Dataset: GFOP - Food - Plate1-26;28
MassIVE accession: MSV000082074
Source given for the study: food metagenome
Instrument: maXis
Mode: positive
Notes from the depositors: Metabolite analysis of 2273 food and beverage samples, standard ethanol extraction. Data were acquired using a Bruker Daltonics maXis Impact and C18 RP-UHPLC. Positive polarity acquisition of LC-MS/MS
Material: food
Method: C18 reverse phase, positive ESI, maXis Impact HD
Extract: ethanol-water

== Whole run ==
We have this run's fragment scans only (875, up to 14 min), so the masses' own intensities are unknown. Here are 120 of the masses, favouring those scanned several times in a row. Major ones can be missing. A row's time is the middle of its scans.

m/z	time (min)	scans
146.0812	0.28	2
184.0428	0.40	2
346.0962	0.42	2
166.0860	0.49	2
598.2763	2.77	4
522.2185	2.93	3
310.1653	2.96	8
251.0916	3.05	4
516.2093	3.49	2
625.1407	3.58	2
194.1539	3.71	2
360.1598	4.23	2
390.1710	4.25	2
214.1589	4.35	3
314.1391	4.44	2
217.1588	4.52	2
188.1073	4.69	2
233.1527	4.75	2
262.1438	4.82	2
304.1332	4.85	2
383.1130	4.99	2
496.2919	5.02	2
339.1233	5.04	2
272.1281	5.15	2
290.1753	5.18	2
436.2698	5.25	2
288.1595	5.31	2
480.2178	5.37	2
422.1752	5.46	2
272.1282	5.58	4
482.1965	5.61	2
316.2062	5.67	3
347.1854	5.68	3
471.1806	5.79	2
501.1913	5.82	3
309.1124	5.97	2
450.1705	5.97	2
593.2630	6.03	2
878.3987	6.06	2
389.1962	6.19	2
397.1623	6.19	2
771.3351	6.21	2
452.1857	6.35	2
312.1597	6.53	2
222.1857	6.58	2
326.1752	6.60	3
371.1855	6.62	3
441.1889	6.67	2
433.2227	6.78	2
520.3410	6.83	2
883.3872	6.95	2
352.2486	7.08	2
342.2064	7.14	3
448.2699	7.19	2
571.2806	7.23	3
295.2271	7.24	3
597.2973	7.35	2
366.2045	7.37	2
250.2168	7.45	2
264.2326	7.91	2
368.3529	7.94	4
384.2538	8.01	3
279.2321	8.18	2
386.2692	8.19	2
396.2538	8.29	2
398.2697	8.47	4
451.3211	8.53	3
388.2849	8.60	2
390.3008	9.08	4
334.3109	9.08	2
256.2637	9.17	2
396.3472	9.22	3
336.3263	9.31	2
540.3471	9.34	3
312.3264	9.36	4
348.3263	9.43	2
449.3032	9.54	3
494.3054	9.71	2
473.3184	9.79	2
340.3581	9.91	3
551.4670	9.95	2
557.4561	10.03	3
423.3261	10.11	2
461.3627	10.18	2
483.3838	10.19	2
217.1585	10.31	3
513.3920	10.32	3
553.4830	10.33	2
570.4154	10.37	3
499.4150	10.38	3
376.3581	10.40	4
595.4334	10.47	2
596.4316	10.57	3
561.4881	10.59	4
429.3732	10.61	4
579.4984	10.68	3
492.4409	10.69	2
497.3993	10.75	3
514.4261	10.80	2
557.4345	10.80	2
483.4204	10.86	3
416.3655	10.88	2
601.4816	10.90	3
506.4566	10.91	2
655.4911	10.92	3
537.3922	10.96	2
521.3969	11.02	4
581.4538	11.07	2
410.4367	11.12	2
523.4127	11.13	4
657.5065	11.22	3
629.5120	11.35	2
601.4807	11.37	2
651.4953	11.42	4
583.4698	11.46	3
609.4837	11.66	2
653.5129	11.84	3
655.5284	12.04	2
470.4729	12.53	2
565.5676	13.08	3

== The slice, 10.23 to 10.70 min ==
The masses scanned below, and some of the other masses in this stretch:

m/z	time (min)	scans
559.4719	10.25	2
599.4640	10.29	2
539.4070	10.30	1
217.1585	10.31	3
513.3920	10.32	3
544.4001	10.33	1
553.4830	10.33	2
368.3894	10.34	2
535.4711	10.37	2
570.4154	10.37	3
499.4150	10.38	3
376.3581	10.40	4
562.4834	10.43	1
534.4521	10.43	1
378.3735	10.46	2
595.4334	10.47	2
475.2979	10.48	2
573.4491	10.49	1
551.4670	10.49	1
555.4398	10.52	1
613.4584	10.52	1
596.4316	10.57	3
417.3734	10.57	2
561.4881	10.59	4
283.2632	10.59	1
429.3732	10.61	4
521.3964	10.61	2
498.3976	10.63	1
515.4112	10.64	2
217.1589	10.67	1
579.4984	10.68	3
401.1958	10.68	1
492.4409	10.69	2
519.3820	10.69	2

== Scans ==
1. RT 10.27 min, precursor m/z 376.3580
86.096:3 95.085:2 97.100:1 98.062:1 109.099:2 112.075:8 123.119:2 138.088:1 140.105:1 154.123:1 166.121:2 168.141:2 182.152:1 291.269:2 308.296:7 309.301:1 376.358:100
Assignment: Tentative composition C25H46NO+.

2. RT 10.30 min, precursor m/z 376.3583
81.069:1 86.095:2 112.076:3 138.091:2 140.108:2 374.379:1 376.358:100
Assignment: Tentatively the lipid FA 20:2 amide of piperidine (C25H45NO, [M+H]+).
Peaks:
- 81.069 C6H9+
- 112.076 C6H10NO+
- 138.091 C8H12NO+
- 376.358 C25H46NO+ (precursor)

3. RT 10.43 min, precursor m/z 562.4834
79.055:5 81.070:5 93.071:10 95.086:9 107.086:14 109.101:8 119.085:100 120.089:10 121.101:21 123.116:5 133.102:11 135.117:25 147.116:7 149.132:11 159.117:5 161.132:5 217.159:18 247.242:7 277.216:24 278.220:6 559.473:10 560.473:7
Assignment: C35H64NO4+; most likely C35H60O4 as [M+NH4]+. No structure assigned.
Chance of each structure for C35H60O4 [M+NH4]+:
- CCC=CCC=CCC=CCC=CCCCCC(=O)OC(CCCCCC)CCCCCCCCCC(=O)O (10%)
- CCC=CCC=CCC=CCC=CCCCCC(=O)OC(CCCCCCCCCC)CCCCCC(=O)O (10%)
- CCC=CCC=CC(C=CCCCCCCCC(=O)O)OC(=O)CCCCCCCC=CCCCCCCC (in silico) (5%)
- CCC=CCC=CCC=CCC=CCCCCC(=O)OC(C)CCCCCCCCCCCCCCC(=O)O (4%)
- CCCCCC=CCC=CCC=CCC=CCCCC(=O)OC(CCCCCCCCCCCC)CC(=O)O (4%)
- none of these (67%)
Peaks:
- 79.055 C6H7+
- 81.070 C6H9+
- 93.071 C7H9+
- 95.086 C7H11+
- 107.086 C8H11+
- 109.101 C8H13+
- 119.085 C9H11+
- 121.101 C9H13+
- 123.116 C9H15+
- 133.102 C10H13+
- 135.117 C10H15+
- 147.116 C11H15+
- 149.132 C11H17+
- 159.117 C12H15+
- 161.132 C12H17+
- 217.159 C15H21O+
- 247.242 C18H31+
- 277.216 C18H29O2+

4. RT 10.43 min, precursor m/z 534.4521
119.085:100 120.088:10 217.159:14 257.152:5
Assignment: Tentative composition C33H60NO4+.
Peaks:
- 119.085 C9H11+
- 217.159 C15H21O+

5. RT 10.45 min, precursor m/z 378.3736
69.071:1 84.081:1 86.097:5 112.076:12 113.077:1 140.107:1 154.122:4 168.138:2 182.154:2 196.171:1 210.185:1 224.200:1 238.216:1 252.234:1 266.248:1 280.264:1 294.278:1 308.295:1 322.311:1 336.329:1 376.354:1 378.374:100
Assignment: Tentatively the lipid FA 20:1 amide of piperidine (C25H47NO, [M+H]+).
Peaks:
- 69.071 C5H9+
- 84.081 C5H10N+
- 86.097 C5H12N+
- 112.076 C6H10NO+
- 140.107 C8H14NO+
- 154.122 C9H16NO+
- 168.138 C10H18NO+
- 182.154 C11H20NO+
- 210.185 C13H24NO+
- 224.200 C14H26NO+
- 238.216 C15H28NO+
- 266.248 C17H32NO+
- 280.264 C18H34NO+ (C7H14 lost)
- 294.278 C19H36NO+ (C6H12 lost)
- 308.295 C20H38NO+ (C5H10 lost)
- 322.311 C21H40NO+ (C4H8 lost)
- 378.374 C25H48NO+ (precursor)

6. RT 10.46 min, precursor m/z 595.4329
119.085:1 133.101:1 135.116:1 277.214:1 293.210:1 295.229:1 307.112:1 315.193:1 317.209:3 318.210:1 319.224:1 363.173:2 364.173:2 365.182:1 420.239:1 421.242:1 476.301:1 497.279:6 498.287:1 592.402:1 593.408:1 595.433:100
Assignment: Low-mass fragments fit 135.116 C10H15+, 133.101 C10H13+. Formula: undetermined. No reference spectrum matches.

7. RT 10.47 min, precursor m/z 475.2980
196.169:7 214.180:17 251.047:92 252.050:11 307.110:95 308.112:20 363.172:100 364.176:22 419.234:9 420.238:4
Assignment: C28H44O4P+; most likely C28H43O4P as [M+H]+. No structure assigned.
Peaks:
- 251.047 C12H12O4P+
- 307.110 C16H20O4P+
- 363.172 C20H28O4P+
- 419.234 C24H36O4P+ (C4H8 lost)

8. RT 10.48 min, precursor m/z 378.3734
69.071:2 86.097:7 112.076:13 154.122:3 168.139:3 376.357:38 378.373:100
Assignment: Ion formula C25H48NO+; adduct and structure open.

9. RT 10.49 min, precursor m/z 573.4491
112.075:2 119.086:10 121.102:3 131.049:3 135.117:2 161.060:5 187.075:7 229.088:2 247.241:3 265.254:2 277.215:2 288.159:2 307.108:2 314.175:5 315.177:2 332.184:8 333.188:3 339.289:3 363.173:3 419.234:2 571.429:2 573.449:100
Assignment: Tentative composition C34H62NaO5+. This ion alone may not settle the call.

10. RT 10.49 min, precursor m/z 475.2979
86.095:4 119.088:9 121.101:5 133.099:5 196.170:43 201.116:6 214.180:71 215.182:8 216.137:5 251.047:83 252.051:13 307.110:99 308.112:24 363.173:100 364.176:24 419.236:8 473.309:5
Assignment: C28H44O4P+; most likely C28H43O4P as [M+H]+. No structure assigned. Class: Organic phosphoric acids and derivatives. This scan alone may not settle the call.
Peaks:
- 121.101 C9H13+
- 251.047 C12H12O4P+
- 307.110 C16H20O4P+
- 363.173 C20H28O4P+

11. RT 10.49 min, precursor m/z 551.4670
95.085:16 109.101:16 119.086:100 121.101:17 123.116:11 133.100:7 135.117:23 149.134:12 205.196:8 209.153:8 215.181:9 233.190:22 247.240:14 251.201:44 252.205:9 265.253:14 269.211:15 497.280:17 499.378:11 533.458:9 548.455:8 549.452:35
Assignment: C34H63O5+; most likely C34H62O5 as [M+H]+. No structure assigned.
Peaks:
- 95.085 C7H11+
- 109.101 C8H13+
- 119.086 C9H11+
- 121.101 C9H13+
- 123.116 C9H15+
- 135.117 C10H15+
- 209.153 C13H21O2+
- 233.190 C16H25O+
- 251.201 C16H27O2+
- 265.253 C18H33O+
- 269.211 C16H29O3+
- 533.458 C34H61O4+ (H2O lost)

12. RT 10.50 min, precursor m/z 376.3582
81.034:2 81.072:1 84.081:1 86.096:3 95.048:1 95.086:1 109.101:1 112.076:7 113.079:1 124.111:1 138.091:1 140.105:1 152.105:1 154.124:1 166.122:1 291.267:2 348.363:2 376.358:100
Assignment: Tentatively the lipid FA 20:2 amide of piperidine (C25H45NO, [M+H]+).
Peaks:
- 81.034 C5H5O+
- 84.081 C5H10N+
- 86.096 C5H12N+
- 95.048 C6H7O+
- 95.086 C7H11+
- 109.101 C8H13+
- 112.076 C6H10NO+
- 124.111 C8H14N+
- 138.091 C8H12NO+
- 166.122 C10H16NO+
- 291.267 C20H35O+ (C5H11N lost)
- 348.363 C24H46N+ (CO lost)
- 376.358 C25H46NO+ (precursor)

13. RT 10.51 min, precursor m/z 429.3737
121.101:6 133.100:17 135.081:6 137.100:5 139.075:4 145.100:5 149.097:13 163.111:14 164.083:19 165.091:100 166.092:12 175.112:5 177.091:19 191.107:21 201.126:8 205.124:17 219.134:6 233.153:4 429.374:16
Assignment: C29H49O2+; most likely C29H48O2 as [M+H]+. No structure assigned. Class: Prenol lipids.
Peaks:
- 121.101 C9H13+
- 133.100 C10H13+
- 135.081 C9H11O+
- 139.075 C8H11O2+
- 145.100 C11H13+
- 163.111 C11H15O+
- 164.083 C10H12O2+•
- 165.091 C10H13O2+
- 175.112 C12H15O+
- 177.091 C11H13O2+
- 191.107 C12H15O2+
- 233.153 C15H21O2+
- 429.374 C29H49O2+ (precursor)

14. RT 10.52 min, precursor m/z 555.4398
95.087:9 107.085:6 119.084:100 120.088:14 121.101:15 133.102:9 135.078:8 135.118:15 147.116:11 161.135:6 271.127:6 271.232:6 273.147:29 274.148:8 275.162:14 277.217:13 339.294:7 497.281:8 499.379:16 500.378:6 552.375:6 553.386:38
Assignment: Low-mass fragments fit 133.102 C10H13+, 121.101 C9H13+, 107.085 C8H11+. Formula: undetermined. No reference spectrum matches.

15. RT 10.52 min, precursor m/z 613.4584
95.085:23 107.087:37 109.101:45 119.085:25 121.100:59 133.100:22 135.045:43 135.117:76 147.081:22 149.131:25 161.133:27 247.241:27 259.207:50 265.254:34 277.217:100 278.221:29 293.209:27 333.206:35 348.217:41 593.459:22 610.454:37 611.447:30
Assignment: Low-mass fragments fit 161.133 C12H17+, 135.117 C10H15+, 119.085 C9H11+, 109.101 C8H13+. Formula: undetermined. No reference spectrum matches.

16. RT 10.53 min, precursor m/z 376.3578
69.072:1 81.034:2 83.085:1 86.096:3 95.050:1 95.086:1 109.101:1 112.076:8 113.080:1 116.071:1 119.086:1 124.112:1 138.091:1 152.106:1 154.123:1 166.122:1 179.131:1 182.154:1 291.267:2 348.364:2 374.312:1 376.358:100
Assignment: Tentatively the lipid FA 20:2 amide of piperidine (C25H45NO, [M+H]+).
Peaks:
- 81.034 C5H5O+
- 83.085 C6H11+
- 86.096 C5H12N+
- 95.050 C6H7O+
- 95.086 C7H11+
- 109.101 C8H13+
- 112.076 C6H10NO+
- 119.086 C9H11+
- 124.112 C8H14N+
- 138.091 C8H12NO+
- 154.123 C9H16NO+
- 166.122 C10H16NO+
- 182.154 C11H20NO+
- 376.358 C25H46NO+ (precursor)

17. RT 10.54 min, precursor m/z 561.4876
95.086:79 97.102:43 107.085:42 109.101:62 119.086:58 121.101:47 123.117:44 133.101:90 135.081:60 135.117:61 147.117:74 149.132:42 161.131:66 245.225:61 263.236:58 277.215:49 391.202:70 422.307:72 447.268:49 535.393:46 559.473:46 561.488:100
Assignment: Ion formula C36H65O4+; adduct and structure open.
Peaks:
- 95.086 C7H11+
- 97.102 C7H13+
- 107.085 C8H11+
- 109.101 C8H13+
- 119.086 C9H11+
- 121.101 C9H13+
- 123.117 C9H15+
- 133.101 C10H13+
- 135.081 C9H11O+
- 135.117 C10H15+
- 147.117 C11H15+
- 149.132 C11H17+
- 263.236 C18H31O+
- 277.215 C18H29O2+
- 561.488 C36H65O4+ (precursor)

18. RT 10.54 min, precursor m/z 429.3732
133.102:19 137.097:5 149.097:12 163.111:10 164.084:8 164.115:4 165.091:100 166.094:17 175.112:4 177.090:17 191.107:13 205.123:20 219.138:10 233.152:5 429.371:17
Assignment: C29H49O2+; most likely C29H48O2 as [M+H]+. No structure assigned.
Peaks:
- 133.102 C10H13+
- 137.097 C9H13O+
- 163.111 C11H15O+
- 165.091 C10H13O2+
- 175.112 C12H15O+
- 177.090 C11H13O2+
- 191.107 C12H15O2+
- 205.123 C13H17O2+
- 219.138 C14H19O2+
- 429.371 C29H49O2+ (precursor)

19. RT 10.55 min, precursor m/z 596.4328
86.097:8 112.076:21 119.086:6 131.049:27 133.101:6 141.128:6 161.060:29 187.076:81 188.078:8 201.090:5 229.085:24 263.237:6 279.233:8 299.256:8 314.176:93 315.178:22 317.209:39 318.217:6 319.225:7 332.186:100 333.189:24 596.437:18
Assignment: Tentative composition C37H58NO5+.
Peaks:
- 86.097 C5H12N+
- 112.076 C6H10NO+
- 119.086 C9H11+
- 131.049 C9H7O+
- 133.101 C10H13+
- 161.060 C10H9O2+
- 187.076 C12H11O2+
- 201.090 C13H13O2+
- 263.237 C18H31O+
- 314.176 C19H24NO3+
- 332.186 C19H26NO4+
- 596.437 C37H58NO5+ (precursor)

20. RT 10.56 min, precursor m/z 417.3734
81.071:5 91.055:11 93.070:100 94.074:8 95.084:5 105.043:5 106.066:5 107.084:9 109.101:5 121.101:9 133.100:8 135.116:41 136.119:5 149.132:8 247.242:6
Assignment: Tentative composition C28H49O2+.
Peaks:
- 81.071 C6H9+
- 91.055 C7H7+
- 93.070 C7H9+
- 107.084 C8H11+
- 109.101 C8H13+
- 121.101 C9H13+
- 135.116 C10H15+
- 149.132 C11H17+
- 247.242 C18H31+

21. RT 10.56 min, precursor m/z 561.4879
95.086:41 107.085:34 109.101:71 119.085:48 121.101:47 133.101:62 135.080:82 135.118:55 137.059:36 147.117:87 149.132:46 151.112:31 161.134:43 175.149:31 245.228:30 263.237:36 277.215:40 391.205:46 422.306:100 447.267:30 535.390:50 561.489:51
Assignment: Ion formula C36H65O4+; adduct and structure open.
Peaks:
- 95.086 C7H11+
- 107.085 C8H11+
- 109.101 C8H13+
- 119.085 C9H11+
- 121.101 C9H13+
- 133.101 C10H13+
- 135.080 C9H11O+
- 137.059 C8H9O2+
- 147.117 C11H15+
- 149.132 C11H17+
- 151.112 C10H15O+
- 175.149 C13H19+
- 263.237 C18H31O+
- 277.215 C18H29O2+
- 561.489 C36H65O4+ (precursor)

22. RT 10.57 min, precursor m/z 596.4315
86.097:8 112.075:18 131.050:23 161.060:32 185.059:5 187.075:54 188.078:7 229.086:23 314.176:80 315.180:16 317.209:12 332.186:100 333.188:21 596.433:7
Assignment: Tentative composition C37H58NO5+.
Peaks:
- 86.097 C5H12N+
- 112.075 C6H10NO+
- 131.050 C9H7O+
- 161.060 C10H9O2+
- 185.059 C12H9O2+
- 187.075 C12H11O2+
- 229.086 C14H13O3+
- 314.176 C19H24NO3+
- 332.186 C19H26NO4+
- 596.433 C37H58NO5+ (precursor)

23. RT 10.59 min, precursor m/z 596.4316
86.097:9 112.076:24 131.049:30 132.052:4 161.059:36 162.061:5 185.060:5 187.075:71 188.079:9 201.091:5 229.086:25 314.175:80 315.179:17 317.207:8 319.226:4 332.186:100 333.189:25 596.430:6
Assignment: Tentative composition C37H58NO5+.
Peaks:
- 86.097 C5H12N+
- 112.076 C6H10NO+
- 131.049 C9H7O+
- 161.059 C10H9O2+
- 185.060 C12H9O2+
- 187.075 C12H11O2+
- 201.091 C13H13O2+
- 229.086 C14H13O3+
- 314.175 C19H24NO3+
- 319.226 C20H31O3+
- 332.186 C19H26NO4+
- 596.430 C37H58NO5+ (precursor)

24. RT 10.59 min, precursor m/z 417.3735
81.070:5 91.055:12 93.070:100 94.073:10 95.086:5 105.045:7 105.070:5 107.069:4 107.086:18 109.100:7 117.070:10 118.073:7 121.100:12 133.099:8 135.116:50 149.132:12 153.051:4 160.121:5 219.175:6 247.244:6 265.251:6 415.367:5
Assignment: Tentative composition C28H49O2+.
Peaks:
- 81.070 C6H9+
- 91.055 C7H7+
- 93.070 C7H9+
- 95.086 C7H11+
- 105.070 C8H9+
- 107.086 C8H11+
- 117.070 C9H9+
- 135.116 C10H15+
- 149.132 C11H17+
- 219.175 C15H23O+

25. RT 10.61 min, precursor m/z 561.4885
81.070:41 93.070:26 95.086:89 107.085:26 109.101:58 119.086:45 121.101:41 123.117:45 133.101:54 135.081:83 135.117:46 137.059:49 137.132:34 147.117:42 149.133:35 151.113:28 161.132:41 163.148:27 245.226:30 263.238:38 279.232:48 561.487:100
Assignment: Ion formula C36H65O4+; adduct and structure open. Class: Fatty Acyls.
Peaks:
- 81.070 C6H9+
- 93.070 C7H9+
- 95.086 C7H11+
- 107.085 C8H11+
- 109.101 C8H13+
- 119.086 C9H11+
- 121.101 C9H13+
- 123.117 C9H15+
- 133.101 C10H13+
- 135.081 C9H11O+
- 135.117 C10H15+
- 137.059 C8H9O2+
- 137.132 C10H17+
- 147.117 C11H15+
- 149.133 C11H17+
- 151.113 C10H15O+
- 161.132 C12H17+
- 163.148 C12H19+
- 245.226 C18H29+
- 279.232 C18H31O2+
- 561.487 C36H65O4+ (precursor)

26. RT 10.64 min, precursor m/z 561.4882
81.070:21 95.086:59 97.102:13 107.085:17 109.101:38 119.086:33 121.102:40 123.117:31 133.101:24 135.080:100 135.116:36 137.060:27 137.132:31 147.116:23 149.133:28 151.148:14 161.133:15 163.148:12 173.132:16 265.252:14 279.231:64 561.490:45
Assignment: Ion formula C36H65O4+; adduct and structure open. Class: Fatty Acyls.
Peaks:
- 81.070 C6H9+
- 95.086 C7H11+
- 97.102 C7H13+
- 107.085 C8H11+
- 109.101 C8H13+
- 119.086 C9H11+
- 121.102 C9H13+
- 123.117 C9H15+
- 133.101 C10H13+
- 135.080 C9H11O+
- 135.116 C10H15+
- 137.060 C8H9O2+
- 137.132 C10H17+
- 147.116 C11H15+
- 149.133 C11H17+
- 151.148 C11H19+
- 161.133 C12H17+
- 163.148 C12H19+
- 173.132 C13H17+
- 265.252 C18H33O+
- 279.231 C18H31O2+
- 561.490 C36H65O4+ (precursor)

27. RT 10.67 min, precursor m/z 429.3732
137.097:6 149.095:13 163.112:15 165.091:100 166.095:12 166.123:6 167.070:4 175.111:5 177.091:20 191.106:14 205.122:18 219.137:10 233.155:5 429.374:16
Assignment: C29H49O2+; most likely C29H48O2 as [M+H]+. No structure assigned. Class: Prenol lipids.
Peaks:
- 137.097 C9H13O+
- 149.095 C10H13O+
- 163.112 C11H15O+
- 165.091 C10H13O2+
- 175.111 C12H15O+
- 177.091 C11H13O2+
- 191.106 C12H15O2+
- 205.122 C13H17O2+
- 219.137 C14H19O2+
- 429.374 C29H49O2+ (precursor)

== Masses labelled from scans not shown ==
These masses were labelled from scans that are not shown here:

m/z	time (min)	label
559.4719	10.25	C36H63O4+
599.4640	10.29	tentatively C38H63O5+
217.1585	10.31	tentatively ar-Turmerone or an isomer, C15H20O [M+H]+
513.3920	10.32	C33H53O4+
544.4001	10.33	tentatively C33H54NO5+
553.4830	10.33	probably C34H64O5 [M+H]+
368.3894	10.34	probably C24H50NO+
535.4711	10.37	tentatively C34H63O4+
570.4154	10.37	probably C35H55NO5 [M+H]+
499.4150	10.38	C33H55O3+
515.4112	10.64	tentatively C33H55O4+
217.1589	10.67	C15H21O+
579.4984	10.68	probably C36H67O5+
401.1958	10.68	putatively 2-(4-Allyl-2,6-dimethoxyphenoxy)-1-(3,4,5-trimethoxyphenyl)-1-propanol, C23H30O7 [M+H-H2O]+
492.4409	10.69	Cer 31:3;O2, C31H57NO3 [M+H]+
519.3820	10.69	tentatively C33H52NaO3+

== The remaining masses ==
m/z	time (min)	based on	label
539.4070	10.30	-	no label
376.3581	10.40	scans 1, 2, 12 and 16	tentatively FA 20:2 amide of piperidine, C25H45NO [M+H]+
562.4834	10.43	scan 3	probably C35H60O4 [M+NH4]+
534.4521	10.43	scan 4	tentatively C33H60NO4+
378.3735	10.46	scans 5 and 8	tentatively FA 20:1 amide of piperidine, C25H47NO [M+H]+, usually a lab contaminant
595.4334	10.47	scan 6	no label
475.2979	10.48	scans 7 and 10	probably C28H43O4P [M+H]+
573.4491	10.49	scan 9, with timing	probably [M+Na]+ of the molecule that gives 551.4670 (C34H62O5)
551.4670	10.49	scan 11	probably C34H62O5 [M+H]+
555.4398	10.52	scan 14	no label
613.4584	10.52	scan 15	no label
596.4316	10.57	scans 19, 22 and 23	tentatively C37H58NO5+
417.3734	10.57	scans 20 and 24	tentatively C28H49O2+
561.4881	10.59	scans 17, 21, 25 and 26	C36H65O4+
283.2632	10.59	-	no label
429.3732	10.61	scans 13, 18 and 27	probably C29H48O2 [M+H]+
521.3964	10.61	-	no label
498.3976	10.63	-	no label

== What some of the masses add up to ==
- At 10.49 min, 2 masses probably come from one molecule, C34H62O5: 551.4670 [M+H]+ and 573.4491 [M+Na]+.